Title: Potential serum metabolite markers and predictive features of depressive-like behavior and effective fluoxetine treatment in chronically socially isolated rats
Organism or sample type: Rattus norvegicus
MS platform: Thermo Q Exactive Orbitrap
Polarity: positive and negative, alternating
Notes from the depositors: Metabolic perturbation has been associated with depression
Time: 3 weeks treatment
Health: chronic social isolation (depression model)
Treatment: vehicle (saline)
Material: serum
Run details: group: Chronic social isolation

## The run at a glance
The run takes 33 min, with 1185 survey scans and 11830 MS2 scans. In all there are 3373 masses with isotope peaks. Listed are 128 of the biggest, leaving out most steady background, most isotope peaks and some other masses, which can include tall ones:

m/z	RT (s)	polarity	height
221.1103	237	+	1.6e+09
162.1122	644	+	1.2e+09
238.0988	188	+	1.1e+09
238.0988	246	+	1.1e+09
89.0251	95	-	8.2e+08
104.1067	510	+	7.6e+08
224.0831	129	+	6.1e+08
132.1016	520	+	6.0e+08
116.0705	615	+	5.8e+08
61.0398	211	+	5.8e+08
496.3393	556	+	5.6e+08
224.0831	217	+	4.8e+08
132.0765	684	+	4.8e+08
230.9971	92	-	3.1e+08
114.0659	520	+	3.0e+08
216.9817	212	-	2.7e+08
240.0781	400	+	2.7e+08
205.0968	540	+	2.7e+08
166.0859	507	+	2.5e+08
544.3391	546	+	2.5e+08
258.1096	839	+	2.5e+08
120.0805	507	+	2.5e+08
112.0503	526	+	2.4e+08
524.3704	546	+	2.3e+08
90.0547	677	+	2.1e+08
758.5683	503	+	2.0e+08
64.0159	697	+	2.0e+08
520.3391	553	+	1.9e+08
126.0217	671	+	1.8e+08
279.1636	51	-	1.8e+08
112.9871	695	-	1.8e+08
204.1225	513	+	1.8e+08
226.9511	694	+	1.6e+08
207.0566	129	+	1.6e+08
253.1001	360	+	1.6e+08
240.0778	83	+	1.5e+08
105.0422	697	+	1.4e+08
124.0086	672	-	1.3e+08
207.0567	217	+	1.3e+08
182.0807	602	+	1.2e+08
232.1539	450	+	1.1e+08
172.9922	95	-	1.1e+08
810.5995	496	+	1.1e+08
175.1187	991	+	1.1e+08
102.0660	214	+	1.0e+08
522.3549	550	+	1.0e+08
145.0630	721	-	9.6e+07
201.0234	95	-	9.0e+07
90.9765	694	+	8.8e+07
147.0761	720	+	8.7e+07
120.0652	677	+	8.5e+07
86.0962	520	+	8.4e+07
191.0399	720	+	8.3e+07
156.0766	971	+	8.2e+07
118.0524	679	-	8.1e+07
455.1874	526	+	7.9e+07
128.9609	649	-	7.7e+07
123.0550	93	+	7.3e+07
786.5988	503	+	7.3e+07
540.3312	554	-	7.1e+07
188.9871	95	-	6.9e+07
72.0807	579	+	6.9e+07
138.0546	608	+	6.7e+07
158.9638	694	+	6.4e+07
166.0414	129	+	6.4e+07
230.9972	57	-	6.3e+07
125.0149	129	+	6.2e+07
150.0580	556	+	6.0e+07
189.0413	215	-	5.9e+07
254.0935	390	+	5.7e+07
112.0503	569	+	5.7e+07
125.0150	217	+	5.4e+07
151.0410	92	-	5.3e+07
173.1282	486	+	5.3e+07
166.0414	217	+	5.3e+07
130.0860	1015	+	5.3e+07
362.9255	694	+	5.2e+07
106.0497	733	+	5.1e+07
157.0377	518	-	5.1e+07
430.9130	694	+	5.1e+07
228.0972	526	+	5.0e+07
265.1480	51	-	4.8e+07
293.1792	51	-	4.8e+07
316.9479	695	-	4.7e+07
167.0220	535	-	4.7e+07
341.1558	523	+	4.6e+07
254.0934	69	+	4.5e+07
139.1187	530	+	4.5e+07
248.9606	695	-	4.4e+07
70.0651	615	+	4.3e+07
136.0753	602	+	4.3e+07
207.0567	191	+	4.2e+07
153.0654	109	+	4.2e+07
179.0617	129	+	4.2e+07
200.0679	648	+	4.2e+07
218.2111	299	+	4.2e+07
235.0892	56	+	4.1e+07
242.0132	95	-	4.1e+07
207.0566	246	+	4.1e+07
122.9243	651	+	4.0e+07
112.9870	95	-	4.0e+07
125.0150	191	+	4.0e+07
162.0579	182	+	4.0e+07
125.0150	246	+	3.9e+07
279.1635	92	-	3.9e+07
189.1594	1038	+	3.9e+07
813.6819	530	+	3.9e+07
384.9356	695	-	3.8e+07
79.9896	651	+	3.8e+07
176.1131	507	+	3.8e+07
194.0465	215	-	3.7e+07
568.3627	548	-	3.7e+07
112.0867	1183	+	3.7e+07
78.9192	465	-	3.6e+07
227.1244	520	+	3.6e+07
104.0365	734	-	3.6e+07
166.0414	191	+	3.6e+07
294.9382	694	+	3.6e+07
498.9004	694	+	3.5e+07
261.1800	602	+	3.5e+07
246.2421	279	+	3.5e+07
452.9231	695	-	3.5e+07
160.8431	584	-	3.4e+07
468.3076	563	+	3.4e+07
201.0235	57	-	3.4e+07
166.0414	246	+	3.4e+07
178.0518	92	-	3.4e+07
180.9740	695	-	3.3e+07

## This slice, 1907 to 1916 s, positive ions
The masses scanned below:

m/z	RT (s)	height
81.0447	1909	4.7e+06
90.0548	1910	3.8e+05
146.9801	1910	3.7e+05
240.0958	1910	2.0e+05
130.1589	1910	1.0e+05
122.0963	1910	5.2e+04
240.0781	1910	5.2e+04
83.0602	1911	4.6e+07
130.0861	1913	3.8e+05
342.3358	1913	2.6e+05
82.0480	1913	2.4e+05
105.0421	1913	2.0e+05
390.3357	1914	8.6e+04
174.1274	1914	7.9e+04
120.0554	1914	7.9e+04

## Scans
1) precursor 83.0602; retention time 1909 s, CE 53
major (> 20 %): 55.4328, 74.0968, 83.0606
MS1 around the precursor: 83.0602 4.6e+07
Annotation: The ion is C4H7N2+. A better scan would help confirm this. Much of the strong signal is not assigned to this ion.

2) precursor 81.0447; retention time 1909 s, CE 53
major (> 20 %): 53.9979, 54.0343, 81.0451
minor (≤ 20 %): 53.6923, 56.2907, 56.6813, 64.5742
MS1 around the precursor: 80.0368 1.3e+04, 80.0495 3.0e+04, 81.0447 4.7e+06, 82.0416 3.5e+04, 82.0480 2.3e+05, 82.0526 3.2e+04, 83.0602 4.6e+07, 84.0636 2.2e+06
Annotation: Ion C4H5N2+, likely [M+H]+ of C4H4N2; structure open.
Possible structures for C4H4N2 [M+H]+ (probability): Pyrimidine, c1cncnc1 (0.29); Pyridazine, c1ccnnc1 (0.07); Pyrazine, c1cnccn1 (0.07); none of these (0.57)
Peak assignments: m/z 54.0343 C3H4N+; m/z 81.0451 precursor

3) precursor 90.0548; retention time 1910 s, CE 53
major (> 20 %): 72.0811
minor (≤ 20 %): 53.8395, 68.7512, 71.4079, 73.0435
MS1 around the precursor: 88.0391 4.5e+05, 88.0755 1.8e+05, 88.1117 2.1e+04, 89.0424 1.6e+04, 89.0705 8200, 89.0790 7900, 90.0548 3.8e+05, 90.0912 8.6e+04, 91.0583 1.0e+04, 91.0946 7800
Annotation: Ion formula probably C3H8NO2+. Much of the strong signal is not assigned to this ion.

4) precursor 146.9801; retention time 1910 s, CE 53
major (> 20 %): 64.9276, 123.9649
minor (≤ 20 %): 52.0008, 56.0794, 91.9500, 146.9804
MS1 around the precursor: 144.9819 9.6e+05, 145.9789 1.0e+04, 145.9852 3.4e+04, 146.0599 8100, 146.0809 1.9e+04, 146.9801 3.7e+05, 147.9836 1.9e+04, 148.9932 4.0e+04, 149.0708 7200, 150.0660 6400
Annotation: Likely inorganic or metal-containing ion.

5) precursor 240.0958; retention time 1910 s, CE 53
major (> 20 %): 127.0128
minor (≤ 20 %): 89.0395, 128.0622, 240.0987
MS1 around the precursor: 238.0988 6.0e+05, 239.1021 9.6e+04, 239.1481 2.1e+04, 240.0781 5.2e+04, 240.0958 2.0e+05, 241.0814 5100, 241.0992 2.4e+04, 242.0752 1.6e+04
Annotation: The ion is C13H17ClNO+. The selected precursor is its M+2 isotope peak.

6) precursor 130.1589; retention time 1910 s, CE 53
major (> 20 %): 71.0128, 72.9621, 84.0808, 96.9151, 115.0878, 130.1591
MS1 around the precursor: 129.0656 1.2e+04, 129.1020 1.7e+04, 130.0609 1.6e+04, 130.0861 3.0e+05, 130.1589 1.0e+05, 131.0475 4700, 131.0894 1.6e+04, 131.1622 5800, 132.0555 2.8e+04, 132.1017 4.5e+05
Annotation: Ion formula probably C8H20N+. Much of the strong signal is not assigned to this ion. The spectrum may be mixed.

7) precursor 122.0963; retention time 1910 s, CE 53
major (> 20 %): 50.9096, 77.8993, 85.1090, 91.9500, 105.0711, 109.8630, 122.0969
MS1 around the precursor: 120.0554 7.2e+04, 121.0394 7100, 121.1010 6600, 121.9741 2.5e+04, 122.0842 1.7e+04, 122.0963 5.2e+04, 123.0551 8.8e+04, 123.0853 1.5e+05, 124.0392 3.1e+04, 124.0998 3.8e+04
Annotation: Ion formula probably C8H12N+. Much of the strong signal is not assigned to this ion.

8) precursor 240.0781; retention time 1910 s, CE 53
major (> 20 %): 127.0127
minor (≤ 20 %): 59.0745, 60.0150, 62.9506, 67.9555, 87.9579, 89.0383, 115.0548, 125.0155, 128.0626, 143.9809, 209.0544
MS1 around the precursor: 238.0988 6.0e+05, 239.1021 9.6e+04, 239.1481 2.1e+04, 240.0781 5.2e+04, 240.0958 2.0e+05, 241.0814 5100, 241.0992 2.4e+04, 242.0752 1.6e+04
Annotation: Ion formula probably C12H15ClNO2+. This spectrum alone may not be enough to confirm it. Much of the strong signal is not assigned to this ion. The spectrum may be mixed.

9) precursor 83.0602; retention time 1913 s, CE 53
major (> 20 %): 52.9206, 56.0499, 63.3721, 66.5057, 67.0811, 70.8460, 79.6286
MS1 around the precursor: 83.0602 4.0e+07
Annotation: Ion C4H7N2+, likely [M+H]+ of C4H6N2; structure open. Much of the strong signal is not assigned to this ion.

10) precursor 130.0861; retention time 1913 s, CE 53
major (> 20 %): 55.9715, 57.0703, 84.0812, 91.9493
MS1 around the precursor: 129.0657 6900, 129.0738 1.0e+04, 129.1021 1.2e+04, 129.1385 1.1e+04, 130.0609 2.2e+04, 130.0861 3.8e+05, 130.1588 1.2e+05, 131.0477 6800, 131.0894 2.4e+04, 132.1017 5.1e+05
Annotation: Ion C6H12NO2+, likely [M+H]+ of C6H11NO2; structure open. Likely class: Carboxylic acids and derivatives.
Possible structures for C6H11NO2 [M+H]+ (probability): Pipecolic acid, O=C(O)C1CCCCN1 (0.10); 4-Methyl-2-pyroolidine carboxylic acid, CC1CNC(C(=O)O)C1 (0.03); cycloleucine, NC1(C(=O)O)CCCC1 (0.03); none of these (0.84)
Peak assignments: m/z 57.0703 C4H9+; m/z 84.0812 C5H10N+

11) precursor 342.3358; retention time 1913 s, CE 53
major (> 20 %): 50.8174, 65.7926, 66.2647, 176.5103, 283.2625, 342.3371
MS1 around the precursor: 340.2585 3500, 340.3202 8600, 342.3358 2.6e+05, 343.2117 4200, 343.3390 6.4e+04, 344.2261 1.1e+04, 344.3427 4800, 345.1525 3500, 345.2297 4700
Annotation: The ion is C21H44NO2+. A better scan would help confirm this.

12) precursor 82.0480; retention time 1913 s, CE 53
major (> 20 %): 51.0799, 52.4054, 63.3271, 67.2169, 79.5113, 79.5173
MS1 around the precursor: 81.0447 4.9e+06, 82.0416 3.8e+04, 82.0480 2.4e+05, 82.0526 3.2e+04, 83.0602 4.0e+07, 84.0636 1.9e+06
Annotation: The ion is C4H5N2+. The selected precursor is its M+1 isotope peak.

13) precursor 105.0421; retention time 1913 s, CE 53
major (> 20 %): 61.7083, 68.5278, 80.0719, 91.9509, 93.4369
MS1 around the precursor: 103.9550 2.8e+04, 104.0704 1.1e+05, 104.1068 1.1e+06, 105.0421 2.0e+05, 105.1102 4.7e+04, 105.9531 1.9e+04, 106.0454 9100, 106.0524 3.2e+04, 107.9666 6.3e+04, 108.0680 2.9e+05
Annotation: The ion is C4H6N2Na+. This ion alone may not settle the call. Much of the strong signal is not assigned to this ion.

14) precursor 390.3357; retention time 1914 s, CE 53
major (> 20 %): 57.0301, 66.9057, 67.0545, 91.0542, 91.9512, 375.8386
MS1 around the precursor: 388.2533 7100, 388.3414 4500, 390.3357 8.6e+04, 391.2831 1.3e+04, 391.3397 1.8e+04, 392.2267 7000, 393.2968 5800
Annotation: Ion formula probably C25H44NO2+. A better scan would help confirm this. Much of the strong signal is not assigned to this ion.

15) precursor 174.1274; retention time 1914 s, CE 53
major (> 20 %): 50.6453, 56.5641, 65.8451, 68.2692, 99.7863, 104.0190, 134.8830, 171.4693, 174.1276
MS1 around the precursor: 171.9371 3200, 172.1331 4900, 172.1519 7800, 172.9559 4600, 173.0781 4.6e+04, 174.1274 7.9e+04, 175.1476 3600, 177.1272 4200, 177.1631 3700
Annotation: The ion is C12H16N+. A better scan would help confirm this. Much of the strong signal is not assigned to this ion.

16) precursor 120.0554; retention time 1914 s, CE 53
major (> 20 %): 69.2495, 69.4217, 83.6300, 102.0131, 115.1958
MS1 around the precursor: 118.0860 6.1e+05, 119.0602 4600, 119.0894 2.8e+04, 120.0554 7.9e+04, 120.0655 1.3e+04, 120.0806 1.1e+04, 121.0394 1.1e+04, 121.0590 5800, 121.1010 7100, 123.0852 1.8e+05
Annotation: Ion formula probably C6H6N3+. A better scan would help confirm this. Much of the strong signal is not assigned to this ion.

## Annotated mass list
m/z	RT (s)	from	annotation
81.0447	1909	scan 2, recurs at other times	probably C4H4N2 [M+H]+ (perhaps background, or a peak's tail)
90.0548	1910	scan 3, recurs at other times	tentatively C3H8NO2+ (the spectrum may be mixed) (perhaps background, or a peak's tail)
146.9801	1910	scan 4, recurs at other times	probably an inorganic or metal-containing ion (perhaps background, or a peak's tail)
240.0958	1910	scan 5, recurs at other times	perhaps an isotope peak of C13H17ClNO+ (perhaps background, or a peak's tail)
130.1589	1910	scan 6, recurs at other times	tentatively C8H20N+ (the spectrum may be mixed) (perhaps background, or a peak's tail)
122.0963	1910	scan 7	tentatively C8H12N+ (the spectrum may be mixed)
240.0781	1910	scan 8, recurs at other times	tentatively C12H15ClNO2+ (the spectrum may be mixed) (perhaps background, or a peak's tail)
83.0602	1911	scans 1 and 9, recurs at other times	probably C4H6N2 [M+H]+ (the spectrum may be mixed) (perhaps background, or a peak's tail)
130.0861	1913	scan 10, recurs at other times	probably C6H11NO2 [M+H]+ (perhaps background, or a peak's tail)
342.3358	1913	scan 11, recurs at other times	probably C21H44NO2+ (perhaps background, or a peak's tail)
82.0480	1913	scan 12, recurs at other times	perhaps an isotope peak of C4H5N2+ (perhaps background, or a peak's tail)
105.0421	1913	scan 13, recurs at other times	probably C4H6N2Na+ (the spectrum may be mixed) (perhaps background, or a peak's tail)
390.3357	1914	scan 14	tentatively C25H44NO2+ (the spectrum may be mixed)
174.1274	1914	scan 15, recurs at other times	probably C12H16N+ (the spectrum may be mixed) (perhaps background, or a peak's tail)
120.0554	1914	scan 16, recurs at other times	tentatively C6H6N3+ (the spectrum may be mixed) (perhaps background, or a peak's tail)